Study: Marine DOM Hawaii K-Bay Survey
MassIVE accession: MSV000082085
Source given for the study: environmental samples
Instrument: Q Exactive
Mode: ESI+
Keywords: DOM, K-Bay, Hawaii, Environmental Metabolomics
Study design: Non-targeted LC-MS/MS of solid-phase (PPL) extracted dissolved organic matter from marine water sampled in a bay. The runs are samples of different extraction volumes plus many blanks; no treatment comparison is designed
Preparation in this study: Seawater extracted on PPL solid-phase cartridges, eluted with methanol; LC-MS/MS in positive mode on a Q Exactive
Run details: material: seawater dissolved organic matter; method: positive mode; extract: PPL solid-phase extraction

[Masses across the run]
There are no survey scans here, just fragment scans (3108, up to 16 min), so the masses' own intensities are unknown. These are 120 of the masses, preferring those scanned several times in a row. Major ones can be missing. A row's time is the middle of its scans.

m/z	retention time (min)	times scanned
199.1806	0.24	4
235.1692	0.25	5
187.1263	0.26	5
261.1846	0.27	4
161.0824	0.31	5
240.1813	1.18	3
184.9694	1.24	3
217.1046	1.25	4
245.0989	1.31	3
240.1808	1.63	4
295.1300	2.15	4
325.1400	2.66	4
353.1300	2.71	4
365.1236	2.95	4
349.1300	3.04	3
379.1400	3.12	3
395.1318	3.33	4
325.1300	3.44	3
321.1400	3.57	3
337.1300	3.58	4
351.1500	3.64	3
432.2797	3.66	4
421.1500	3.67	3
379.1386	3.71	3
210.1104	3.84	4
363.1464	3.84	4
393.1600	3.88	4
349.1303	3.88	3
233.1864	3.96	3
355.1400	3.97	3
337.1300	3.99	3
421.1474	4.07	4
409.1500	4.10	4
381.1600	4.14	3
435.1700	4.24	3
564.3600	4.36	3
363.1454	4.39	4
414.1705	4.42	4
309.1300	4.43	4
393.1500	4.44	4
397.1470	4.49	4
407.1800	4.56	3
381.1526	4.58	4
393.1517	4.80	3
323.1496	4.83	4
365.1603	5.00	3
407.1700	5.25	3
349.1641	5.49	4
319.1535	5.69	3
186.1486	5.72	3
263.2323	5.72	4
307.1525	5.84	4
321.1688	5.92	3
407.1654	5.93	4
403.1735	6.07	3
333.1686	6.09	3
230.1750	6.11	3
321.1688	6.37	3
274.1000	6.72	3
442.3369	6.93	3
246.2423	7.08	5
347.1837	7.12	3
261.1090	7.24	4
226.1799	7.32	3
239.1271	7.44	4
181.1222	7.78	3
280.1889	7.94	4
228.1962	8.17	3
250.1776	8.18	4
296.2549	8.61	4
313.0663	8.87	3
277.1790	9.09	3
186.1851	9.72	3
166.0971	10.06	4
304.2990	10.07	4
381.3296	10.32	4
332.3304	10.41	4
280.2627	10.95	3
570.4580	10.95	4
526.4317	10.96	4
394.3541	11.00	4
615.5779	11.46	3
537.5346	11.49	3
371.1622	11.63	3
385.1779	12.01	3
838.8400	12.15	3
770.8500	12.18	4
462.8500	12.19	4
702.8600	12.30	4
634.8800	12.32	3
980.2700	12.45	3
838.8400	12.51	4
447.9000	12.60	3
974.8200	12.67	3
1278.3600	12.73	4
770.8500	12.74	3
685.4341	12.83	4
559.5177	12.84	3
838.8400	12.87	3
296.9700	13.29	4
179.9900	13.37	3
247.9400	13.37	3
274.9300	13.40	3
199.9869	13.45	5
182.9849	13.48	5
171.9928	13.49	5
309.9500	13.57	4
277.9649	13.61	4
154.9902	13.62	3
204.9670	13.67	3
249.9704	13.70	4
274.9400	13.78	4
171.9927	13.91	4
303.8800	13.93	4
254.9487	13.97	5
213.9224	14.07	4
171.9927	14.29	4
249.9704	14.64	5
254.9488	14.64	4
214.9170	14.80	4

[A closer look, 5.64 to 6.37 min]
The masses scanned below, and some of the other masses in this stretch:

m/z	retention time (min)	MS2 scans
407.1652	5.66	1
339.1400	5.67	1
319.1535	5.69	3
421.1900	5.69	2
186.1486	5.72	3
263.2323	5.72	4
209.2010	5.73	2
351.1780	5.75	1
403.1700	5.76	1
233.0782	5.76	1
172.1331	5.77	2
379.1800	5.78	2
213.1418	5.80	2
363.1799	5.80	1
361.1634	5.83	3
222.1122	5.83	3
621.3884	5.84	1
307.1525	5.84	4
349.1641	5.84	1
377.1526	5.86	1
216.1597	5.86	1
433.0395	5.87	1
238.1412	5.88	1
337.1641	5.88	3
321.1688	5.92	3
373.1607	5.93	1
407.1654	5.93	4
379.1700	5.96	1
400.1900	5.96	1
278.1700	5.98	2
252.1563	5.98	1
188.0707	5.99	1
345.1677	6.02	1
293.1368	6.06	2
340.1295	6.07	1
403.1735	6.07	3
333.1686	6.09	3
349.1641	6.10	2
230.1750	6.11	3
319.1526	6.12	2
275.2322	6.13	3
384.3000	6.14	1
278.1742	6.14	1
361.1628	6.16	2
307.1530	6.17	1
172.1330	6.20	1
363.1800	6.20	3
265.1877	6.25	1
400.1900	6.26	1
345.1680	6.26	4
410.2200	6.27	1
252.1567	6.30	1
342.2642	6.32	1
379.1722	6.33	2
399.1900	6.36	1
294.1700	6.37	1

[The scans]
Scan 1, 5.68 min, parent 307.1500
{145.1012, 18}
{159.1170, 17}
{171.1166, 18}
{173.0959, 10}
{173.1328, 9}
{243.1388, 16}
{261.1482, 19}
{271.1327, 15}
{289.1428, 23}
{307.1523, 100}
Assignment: Best ion formula, uncertain: C15H24NaO5+.
Peaks:
m/z 145.1012 C11H13+
m/z 159.1170 C12H15+
m/z 171.1166 C13H15+
m/z 173.0959 C12H13O+
m/z 173.1328 C13H17+
m/z 289.1428 C15H22NaO4+ (H2O lost)
m/z 307.1523 C15H24NaO5+ precursor

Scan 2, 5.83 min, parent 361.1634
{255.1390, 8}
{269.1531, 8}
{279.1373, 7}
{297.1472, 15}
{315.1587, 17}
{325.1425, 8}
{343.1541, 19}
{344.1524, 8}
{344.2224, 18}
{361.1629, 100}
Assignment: C20H25O6+; most likely C20H24O6 as [M+H]+. No structure assigned.
Peaks:
m/z 255.1390 C17H19O2+
m/z 269.1531 C18H21O2+ (C2H4O4 lost)
m/z 279.1373 C19H19O2+
m/z 297.1472 C19H21O3+ (CH2O2 + H2O lost)
m/z 315.1587 C19H23O4+ (CH2O2 lost)
m/z 325.1425 C20H21O4+ (2 H2O lost)
m/z 343.1541 C20H23O5+ (H2O lost)
m/z 361.1629 C20H25O6+ precursor

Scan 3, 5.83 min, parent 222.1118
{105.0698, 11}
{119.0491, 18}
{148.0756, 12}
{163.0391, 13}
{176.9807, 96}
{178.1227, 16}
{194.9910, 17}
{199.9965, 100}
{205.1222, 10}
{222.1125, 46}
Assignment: Ion formula C12H16NO3+; adduct and structure open. A better scan would help confirm this. Much of the strong signal is not assigned to this ion.

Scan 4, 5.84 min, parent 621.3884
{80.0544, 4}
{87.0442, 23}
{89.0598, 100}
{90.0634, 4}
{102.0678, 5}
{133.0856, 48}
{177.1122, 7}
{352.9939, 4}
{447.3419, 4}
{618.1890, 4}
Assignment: Small ions: 89.0598 C4H9O2+, 87.0442 C4H7O2+. Possible markers: 89.0598 (polyethylene glycol unit).

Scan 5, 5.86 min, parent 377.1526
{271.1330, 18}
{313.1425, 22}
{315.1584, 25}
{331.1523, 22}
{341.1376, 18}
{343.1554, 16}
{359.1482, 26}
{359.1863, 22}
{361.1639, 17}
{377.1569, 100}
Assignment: No confident match or formula.

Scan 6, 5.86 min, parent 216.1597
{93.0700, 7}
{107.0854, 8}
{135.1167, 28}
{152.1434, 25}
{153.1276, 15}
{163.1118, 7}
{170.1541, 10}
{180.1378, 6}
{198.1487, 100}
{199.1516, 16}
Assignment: C11H22NO3+; most likely C11H21NO3 as [M+H]+. No structure assigned.
Peaks:
m/z 93.0700 C7H9+
m/z 107.0854 C8H11+
m/z 135.1167 C10H15+
m/z 152.1434 C10H18N+ (CH2O2 + H2O lost)
m/z 153.1276 C10H17O+ (CH5NO2 lost)
m/z 163.1118 C11H15O+ (2 H2O + NH3 lost)
m/z 170.1541 C10H20NO+ (CH2O2 lost)
m/z 180.1378 C11H18NO+ (2 H2O lost)
m/z 198.1487 C11H20NO2+ (H2O lost)
Ranked candidates for C11H21NO3 [M+H]+:
11-amino-11-oxoundecanoic acid, NC(=O)CCCCCCCCCC(=O)O (in silico): 19%
11-amino-2-oxoundecanoic acid, NCCCCCCCCCC(=O)C(=O)O: 3%
none of these: 78%

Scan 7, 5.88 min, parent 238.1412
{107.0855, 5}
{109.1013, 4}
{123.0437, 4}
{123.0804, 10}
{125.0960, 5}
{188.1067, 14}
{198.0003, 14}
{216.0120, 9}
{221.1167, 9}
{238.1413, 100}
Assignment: Elutes with scan 6, and together they fit one molecule, C11H21NO3, as [M+H]+ there and [M+Na]+ here. The ion is then C11H21NNaO3+.

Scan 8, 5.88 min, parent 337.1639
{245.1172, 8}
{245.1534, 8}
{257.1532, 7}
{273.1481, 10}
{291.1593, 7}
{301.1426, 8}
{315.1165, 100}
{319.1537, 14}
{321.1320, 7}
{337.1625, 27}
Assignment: C18H25O6+; most likely C18H24O6 as [M+H]+. No structure assigned. Much of the strong signal is not assigned to this ion.

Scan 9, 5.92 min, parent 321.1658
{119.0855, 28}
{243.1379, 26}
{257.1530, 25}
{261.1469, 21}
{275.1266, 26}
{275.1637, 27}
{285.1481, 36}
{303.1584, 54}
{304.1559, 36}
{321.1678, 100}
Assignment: Small ions: 119.0855 C9H11+.

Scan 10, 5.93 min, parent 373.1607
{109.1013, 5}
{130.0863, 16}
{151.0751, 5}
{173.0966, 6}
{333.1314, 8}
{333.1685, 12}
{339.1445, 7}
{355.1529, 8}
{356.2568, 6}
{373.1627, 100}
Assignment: Best ion formula, uncertain: C19H26NaO6+. A better scan would help confirm this.
Peaks:
m/z 109.1013 C8H13+
m/z 151.0751 C9H11O2+
m/z 173.0966 C12H13O+
m/z 355.1529 C19H24NaO5+ (H2O lost)
m/z 373.1627 C19H26NaO6+ precursor

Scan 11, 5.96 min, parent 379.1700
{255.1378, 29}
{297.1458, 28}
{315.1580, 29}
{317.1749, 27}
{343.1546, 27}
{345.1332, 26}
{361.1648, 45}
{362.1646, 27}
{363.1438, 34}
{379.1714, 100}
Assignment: No annotation.

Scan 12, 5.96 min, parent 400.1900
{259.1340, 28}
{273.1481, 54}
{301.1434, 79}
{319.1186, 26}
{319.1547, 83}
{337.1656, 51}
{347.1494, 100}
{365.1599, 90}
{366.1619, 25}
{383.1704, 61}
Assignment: No annotation.

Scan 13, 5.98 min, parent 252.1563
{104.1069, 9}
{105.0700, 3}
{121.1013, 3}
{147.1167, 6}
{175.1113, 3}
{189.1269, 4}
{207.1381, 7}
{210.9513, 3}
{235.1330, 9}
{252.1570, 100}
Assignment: Ion formula C12H23NNaO3+; adduct and structure open. Another ion of the same compound would help confirm this.
Peaks:
m/z 104.1069 C5H14NO+
m/z 105.0700 C8H9+
m/z 121.1013 C9H13+
m/z 147.1167 C11H15+
m/z 175.1113 C12H15O+
m/z 252.1570 C12H23NNaO3+ precursor

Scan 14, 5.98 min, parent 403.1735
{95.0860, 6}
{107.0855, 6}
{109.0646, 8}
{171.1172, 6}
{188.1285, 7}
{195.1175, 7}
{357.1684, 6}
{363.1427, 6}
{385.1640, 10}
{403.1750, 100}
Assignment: Best ion formula, uncertain: C22H27O7+. A better scan would help confirm this.
Peaks:
m/z 95.0860 C7H11+
m/z 107.0855 C8H11+
m/z 109.0646 C7H9O+
m/z 171.1172 C13H15+
m/z 195.1175 C15H15+
m/z 357.1684 C21H25O5+ (CH2O2 lost)
m/z 363.1427 C19H23O7+ (C3H4 lost)
m/z 385.1640 C22H25O6+ (H2O lost)
m/z 403.1750 C22H27O7+ precursor

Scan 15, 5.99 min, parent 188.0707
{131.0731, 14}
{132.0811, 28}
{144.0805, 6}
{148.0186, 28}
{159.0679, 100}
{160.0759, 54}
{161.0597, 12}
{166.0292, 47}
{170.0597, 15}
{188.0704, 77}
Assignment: Ion formula C11H10NO2+; adduct and structure open.
Peaks:
m/z 131.0731 C9H9N+•
m/z 132.0811 C9H10N+ (C2O2 lost)
m/z 144.0805 C10H10N+ (CO2 lost)
m/z 159.0679 C10H9NO+•
m/z 160.0759 C10H10NO+ (CO lost)
m/z 161.0597 C10H9O2+ (HCN lost)
m/z 170.0597 C11H8NO+ (H2O lost)
m/z 188.0704 C11H10NO2+ precursor

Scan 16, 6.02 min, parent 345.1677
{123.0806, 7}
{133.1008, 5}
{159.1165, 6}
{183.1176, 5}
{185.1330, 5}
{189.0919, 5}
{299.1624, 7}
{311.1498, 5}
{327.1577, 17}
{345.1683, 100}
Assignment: Best ion formula, uncertain: C20H25O5+. A better scan would help confirm this.
Peaks:
m/z 123.0806 C8H11O+
m/z 133.1008 C10H13+
m/z 159.1165 C12H15+
m/z 183.1176 C14H15+
m/z 185.1330 C14H17+
m/z 189.0919 C12H13O2+
m/z 299.1624 C19H23O3+ (CH2O2 lost)
m/z 327.1577 C20H23O4+ (H2O lost)
m/z 345.1683 C20H25O5+ precursor
Ranked candidates for C20H24O5 [M+H]+:
CC(C)C12CC34CC(O3)C3C5=C(CCC3(C)C43OC3C1O2)C(=O)OC5: 6%
CC(C)C1CC2OC23C2(C)CCC4=C(COC4=O)C2CC2OC23C1=O: 4%
none of these: 90%

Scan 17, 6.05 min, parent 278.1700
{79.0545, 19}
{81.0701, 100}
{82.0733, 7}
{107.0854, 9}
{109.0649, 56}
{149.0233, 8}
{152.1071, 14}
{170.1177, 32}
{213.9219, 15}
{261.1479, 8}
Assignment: Formula candidates: C11H24N3O5+ 0.12. Small ions: 107.0854 C8H11+, 81.0701 C6H9+, 79.0545 C6H7+.

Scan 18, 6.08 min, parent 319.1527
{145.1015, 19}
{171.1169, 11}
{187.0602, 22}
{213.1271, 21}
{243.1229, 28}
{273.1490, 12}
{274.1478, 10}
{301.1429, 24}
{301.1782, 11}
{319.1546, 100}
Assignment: Best ion formula, uncertain: C18H23O5+.
Peaks:
m/z 145.1015 C11H13+
m/z 171.1169 C13H15+
m/z 187.0602 C8H11O5+
m/z 213.1271 C15H17O+
m/z 243.1229 C12H19O5+ (C6H4 lost)
m/z 273.1490 C17H21O3+ (CH2O2 lost)
m/z 301.1429 C18H21O4+ (H2O lost)
m/z 319.1546 C18H23O5+ precursor

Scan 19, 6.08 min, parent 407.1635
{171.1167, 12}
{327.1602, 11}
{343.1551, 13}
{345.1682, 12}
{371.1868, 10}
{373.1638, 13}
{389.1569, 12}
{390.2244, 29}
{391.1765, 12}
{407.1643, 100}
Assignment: Best ion formula, uncertain: C22H28ClO5+. A better scan would help confirm this.
Peaks:
m/z 171.1167 C13H15+
m/z 327.1602 C20H23O4+ (C2H5ClO lost)
m/z 343.1551 C20H23O5+ (C2H5Cl lost)
m/z 345.1682 C20H25O5+ (C2H3Cl lost)
m/z 371.1868 C22H27O5+ (HCl lost)
m/z 407.1643 C22H28ClO5+ precursor

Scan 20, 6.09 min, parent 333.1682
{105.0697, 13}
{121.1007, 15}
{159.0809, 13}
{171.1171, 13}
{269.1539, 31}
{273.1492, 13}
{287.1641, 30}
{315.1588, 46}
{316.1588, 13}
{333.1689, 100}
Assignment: Best ion formula, uncertain: C19H25O5+.
Peaks:
m/z 105.0697 C8H9+
m/z 121.1007 C9H13+
m/z 159.0809 C11H11O+
m/z 171.1171 C13H15+
m/z 269.1539 C18H21O2+ (CH2O2 + H2O lost)
m/z 273.1492 C17H21O3+ (C2H4O2 lost)
m/z 287.1641 C18H23O3+ (CH2O2 lost)
m/z 315.1588 C19H23O4+ (H2O lost)
m/z 333.1689 C19H25O5+ precursor

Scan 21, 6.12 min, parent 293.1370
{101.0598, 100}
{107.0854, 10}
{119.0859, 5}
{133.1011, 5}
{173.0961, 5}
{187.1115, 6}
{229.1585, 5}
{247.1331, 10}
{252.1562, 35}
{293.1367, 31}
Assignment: Best ion formula, uncertain: C16H21O5+. A better scan would help confirm this.
Peaks:
m/z 101.0598 C5H9O2+
m/z 107.0854 C8H11+
m/z 119.0859 C9H11+
m/z 133.1011 C10H13+
m/z 173.0961 C12H13O+
m/z 187.1115 C13H15O+
m/z 247.1331 C15H19O3+ (CH2O2 lost)
m/z 293.1367 C16H21O5+ precursor

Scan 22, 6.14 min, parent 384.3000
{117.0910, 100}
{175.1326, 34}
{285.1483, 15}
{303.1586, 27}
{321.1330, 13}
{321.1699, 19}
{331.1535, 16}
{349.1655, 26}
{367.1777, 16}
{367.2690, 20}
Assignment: Unassigned.

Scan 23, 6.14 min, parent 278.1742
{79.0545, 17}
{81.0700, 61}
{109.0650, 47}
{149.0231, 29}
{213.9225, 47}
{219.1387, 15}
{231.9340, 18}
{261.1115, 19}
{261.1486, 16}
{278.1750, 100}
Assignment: Ion formula C16H24NO3+; adduct and structure open. A better scan would help confirm this.
Peaks:
m/z 79.0545 C6H7+
m/z 81.0700 C6H9+
m/z 109.0650 C7H9O+
m/z 149.0231 C8H5O3+
m/z 219.1387 C14H19O2+ (C2H5NO lost)
m/z 261.1486 C16H21O3+ (NH3 lost)
m/z 278.1750 C16H24NO3+ precursor

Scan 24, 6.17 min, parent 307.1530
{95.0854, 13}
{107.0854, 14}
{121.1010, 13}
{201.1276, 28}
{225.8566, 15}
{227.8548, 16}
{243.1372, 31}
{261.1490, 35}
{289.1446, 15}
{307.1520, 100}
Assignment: C17H23O5+; most likely C17H22O5 as [M+H]+. No structure assigned.
Peaks:
m/z 95.0854 C7H11+
m/z 107.0854 C8H11+
m/z 121.1010 C9H13+
m/z 201.1276 C14H17O+
m/z 243.1372 C16H19O2+ (CH2O2 + H2O lost)
m/z 261.1490 C16H21O3+ (CH2O2 lost)
m/z 289.1446 C17H21O4+ (H2O lost)
m/z 307.1520 C17H23O5+ precursor
Ranked candidates for C17H22O5 [M+H]+:
Tenulin, CC1CC2OC(=O)C3(C)C2C(OC3(C)O)C2(C)C(=O)C=CC12: 39%
CC1CCC23C4C(=O)OC2(C1)OC1OC(=O)C4C1(C)C3(C)C: 4%
CC12C(=O)OC3CC4C(=O)CCCC4C4(CCC1(O)OC4)C32: 3%
none of these: 54%

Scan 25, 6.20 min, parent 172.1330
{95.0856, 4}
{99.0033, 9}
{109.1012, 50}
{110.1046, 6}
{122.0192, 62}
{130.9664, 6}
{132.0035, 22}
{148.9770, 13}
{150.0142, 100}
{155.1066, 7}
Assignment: C9H18NO2+; most likely C9H14O2 as [M+NH4]+. No structure assigned. Much of the strong signal is not assigned to this ion.

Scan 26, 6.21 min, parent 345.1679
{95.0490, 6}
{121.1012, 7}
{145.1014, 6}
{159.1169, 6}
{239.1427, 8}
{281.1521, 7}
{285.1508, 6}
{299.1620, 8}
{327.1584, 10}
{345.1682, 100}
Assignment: Best ion formula, uncertain: C20H25O5+.
Peaks:
m/z 95.0490 C6H7O+
m/z 121.1012 C9H13+
m/z 145.1014 C11H13+
m/z 159.1169 C12H15+
m/z 239.1427 C17H19O+
m/z 281.1521 C19H21O2+ (CH2O2 + H2O lost)
m/z 327.1584 C20H23O4+ (H2O lost)
m/z 345.1682 C20H25O5+ precursor

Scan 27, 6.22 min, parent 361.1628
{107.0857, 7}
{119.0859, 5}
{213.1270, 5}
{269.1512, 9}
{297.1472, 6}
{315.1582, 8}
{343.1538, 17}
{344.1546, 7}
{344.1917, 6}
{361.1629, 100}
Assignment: C20H25O6+; most likely C20H24O6 as [M+H]+. No structure assigned.
Peaks:
m/z 107.0857 C8H11+
m/z 119.0859 C9H11+
m/z 213.1270 C15H17O+
m/z 297.1472 C19H21O3+ (CH2O2 + H2O lost)
m/z 315.1582 C19H23O4+ (CH2O2 lost)
m/z 343.1538 C20H23O5+ (H2O lost)
m/z 361.1629 C20H25O6+ precursor

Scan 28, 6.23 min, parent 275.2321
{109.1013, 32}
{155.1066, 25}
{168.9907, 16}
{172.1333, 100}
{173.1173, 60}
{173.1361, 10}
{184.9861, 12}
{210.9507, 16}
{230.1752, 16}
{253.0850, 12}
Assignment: Formula candidates: C14H31N2O3+ 0.11. Precursor loses C2H7N to 230.1752.

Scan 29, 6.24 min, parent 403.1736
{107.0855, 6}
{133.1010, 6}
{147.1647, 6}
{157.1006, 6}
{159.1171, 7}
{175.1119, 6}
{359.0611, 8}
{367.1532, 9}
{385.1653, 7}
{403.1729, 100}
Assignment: Best ion formula, uncertain: C20H28NaO7+. A better scan would help confirm this.
Peaks:
m/z 107.0855 C8H11+
m/z 133.1010 C10H13+
m/z 157.1006 C12H13+
m/z 159.1171 C12H15+
m/z 175.1119 C12H15O+
m/z 403.1729 C20H28NaO7+ precursor

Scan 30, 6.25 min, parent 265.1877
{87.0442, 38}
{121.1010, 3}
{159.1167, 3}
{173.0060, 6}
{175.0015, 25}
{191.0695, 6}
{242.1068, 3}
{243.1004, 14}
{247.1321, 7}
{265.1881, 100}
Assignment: Ion formula C13H26N2NaO2+; adduct and structure open. Another ion of the same compound would help confirm this.

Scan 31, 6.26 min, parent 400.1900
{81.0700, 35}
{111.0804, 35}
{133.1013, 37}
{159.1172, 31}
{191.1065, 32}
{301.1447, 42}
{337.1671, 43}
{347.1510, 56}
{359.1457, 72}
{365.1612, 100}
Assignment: Small ions: 159.1172 C12H15+, 133.1013 C10H13+, 81.0700 C6H9+.

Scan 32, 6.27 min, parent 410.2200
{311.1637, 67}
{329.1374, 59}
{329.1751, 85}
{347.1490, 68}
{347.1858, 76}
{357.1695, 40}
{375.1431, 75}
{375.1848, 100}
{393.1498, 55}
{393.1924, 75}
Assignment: C21H32NO7+; most likely C21H28O7 as [M+NH4]+. No structure assigned.
Peaks:
m/z 311.1637 C20H23O3+
m/z 329.1374 C19H21O5+
m/z 329.1751 C20H25O4+
m/z 347.1490 C19H23O6+
m/z 347.1858 C20H27O5+ (CH5NO2 lost)
m/z 357.1695 C21H25O5+ (2 H2O + NH3 lost)
m/z 393.1924 C21H29O7+ (NH3 lost)

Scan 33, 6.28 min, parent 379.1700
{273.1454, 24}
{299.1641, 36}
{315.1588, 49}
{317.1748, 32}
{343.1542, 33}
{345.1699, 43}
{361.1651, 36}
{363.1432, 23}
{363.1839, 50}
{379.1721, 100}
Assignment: Likely calcium adduct ion: CaC15H33NO5S+.

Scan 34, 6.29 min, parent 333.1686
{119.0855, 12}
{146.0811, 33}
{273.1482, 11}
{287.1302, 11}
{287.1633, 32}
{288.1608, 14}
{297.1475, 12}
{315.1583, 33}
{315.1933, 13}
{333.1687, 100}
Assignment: C19H25O5+; most likely C19H24O5 as [M+H]+. No structure assigned.
Peaks:
m/z 119.0855 C9H11+
m/z 273.1482 C17H21O3+ (C2H4O2 lost)
m/z 287.1633 C18H23O3+ (CH2O2 lost)
m/z 297.1475 C19H21O3+ (2 H2O lost)
m/z 315.1583 C19H23O4+ (H2O lost)
m/z 333.1687 C19H25O5+ precursor

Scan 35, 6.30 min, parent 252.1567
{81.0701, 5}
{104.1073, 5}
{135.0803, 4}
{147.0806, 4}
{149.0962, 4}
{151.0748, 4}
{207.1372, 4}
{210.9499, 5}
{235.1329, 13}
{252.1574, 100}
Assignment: Ion formula C12H23NNaO3+; adduct and structure open. Another ion of the same compound would help confirm this.
Peaks:
m/z 81.0701 C6H9+
m/z 104.1073 C5H14NO+
m/z 135.0803 C9H11O+
m/z 147.0806 C10H11O+
m/z 149.0962 C10H13O+
m/z 151.0748 C9H11O2+
m/z 252.1574 C12H23NNaO3+ precursor

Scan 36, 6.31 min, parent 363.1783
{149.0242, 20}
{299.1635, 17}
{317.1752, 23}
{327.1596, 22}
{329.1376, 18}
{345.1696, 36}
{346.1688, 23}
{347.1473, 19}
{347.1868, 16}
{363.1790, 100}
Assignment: Ion formula C20H27O6+; adduct and structure open.
Peaks:
m/z 149.0242 C8H5O3+
m/z 299.1635 C19H23O3+ (CH2O2 + H2O lost)
m/z 317.1752 C19H25O4+ (CH2O2 lost)
m/z 327.1596 C20H23O4+ (2 H2O lost)
m/z 329.1376 C19H21O5+
m/z 345.1696 C20H25O5+ (H2O lost)
m/z 347.1473 C19H23O6+ (CH4 lost)
m/z 363.1790 C20H27O6+ precursor

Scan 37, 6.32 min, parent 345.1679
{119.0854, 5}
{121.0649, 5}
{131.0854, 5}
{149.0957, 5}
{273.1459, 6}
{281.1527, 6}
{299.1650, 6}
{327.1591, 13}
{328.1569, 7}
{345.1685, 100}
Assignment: Best ion formula, uncertain: C20H25O5+.
Peaks:
m/z 119.0854 C9H11+
m/z 121.0649 C8H9O+
m/z 131.0854 C10H11+
m/z 149.0957 C10H13O+
m/z 281.1527 C19H21O2+ (CH2O2 + H2O lost)
m/z 299.1650 C19H23O3+ (CH2O2 lost)
m/z 327.1591 C20H23O4+ (H2O lost)
m/z 345.1685 C20H25O5+ precursor
Ranked candidates for C20H24O5 [M+H]+:
Laxiflorin B, C=C1C(=O)C23CC1CCC2C1(COC3=O)C(=O)C=CC(C)(C)C1CO: 5%
macrocalyxoformin B, C=C1C(=O)C23CC1CCC2C12COC4OCC(C)(CCC1OC3=O)C42: 5%
none of these: 90%

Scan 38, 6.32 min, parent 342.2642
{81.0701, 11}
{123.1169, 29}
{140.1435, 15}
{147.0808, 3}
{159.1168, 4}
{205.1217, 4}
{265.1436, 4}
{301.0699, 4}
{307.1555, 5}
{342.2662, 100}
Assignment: Best ion formula, uncertain: C19H36NO4+.
Peaks:
m/z 81.0701 C6H9+
m/z 123.1169 C9H15+
m/z 140.1435 C9H18N+
m/z 147.0808 C10H11O+
m/z 159.1168 C12H15+
m/z 342.2662 C19H36NO4+ precursor

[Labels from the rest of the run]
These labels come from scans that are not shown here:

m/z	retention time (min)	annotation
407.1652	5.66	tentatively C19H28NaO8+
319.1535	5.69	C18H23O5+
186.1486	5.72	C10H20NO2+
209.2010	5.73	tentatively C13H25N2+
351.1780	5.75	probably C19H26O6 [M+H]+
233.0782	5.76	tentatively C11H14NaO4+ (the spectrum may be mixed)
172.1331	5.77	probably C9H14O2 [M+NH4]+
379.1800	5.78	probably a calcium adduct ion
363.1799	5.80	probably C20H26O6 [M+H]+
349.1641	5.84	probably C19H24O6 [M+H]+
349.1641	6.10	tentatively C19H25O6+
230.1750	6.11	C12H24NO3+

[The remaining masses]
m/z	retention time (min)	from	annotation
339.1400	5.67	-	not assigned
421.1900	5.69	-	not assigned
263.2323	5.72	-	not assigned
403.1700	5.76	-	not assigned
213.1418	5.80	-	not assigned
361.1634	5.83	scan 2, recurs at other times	probably C20H24O6 [M+H]+ (perhaps background, or a peak's tail)
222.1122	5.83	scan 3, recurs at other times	probably C12H16NO3+ (the spectrum may be mixed) (perhaps background, or a peak's tail)
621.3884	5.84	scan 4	not assigned
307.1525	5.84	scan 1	tentatively C15H24NaO5+
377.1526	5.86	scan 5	not assigned
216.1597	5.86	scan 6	probably C11H21NO3 [M+H]+
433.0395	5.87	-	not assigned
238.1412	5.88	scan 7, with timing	probably [M+Na]+ of the molecule that gives 216.1597 (C11H21NO3)
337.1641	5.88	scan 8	probably C18H24O6 [M+H]+ (the spectrum may be mixed)
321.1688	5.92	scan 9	not assigned
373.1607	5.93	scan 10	tentatively C19H26NaO6+
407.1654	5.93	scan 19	tentatively C22H28ClO5+
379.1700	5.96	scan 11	not assigned
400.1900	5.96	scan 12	not assigned
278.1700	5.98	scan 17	not assigned
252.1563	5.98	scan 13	probably C12H23NNaO3+
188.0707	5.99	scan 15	C11H10NO2+
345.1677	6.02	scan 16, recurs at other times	tentatively C20H25O5+ (perhaps background, or a peak's tail)
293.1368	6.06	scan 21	tentatively C16H21O5+
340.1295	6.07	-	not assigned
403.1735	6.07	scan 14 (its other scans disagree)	tentatively C22H27O7+
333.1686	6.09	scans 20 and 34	probably C19H24O5 [M+H]+
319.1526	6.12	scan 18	tentatively C18H23O5+
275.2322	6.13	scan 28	not assigned
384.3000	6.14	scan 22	not assigned
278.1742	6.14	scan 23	probably C16H24NO3+
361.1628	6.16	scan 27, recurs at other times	probably C20H24O6 [M+H]+ (perhaps background, or a peak's tail)
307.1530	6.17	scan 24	probably C17H22O5 [M+H]+
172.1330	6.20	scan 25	probably C9H14O2 [M+NH4]+ (the spectrum may be mixed)
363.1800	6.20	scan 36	C20H27O6+
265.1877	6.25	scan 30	probably C13H26N2NaO2+
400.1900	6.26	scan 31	not assigned
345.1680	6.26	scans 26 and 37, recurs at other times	tentatively C20H25O5+ (perhaps background, or a peak's tail)
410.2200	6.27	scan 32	probably C21H28O7 [M+NH4]+
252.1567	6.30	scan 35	probably C12H23NNaO3+
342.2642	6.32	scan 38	tentatively C19H36NO4+
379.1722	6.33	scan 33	probably a calcium adduct ion
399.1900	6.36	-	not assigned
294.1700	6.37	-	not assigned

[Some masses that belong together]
- At 5.86 min, 2 masses probably come from one molecule, C11H21NO3: 216.1597 [M+H]+ and 238.1412 [M+Na]+.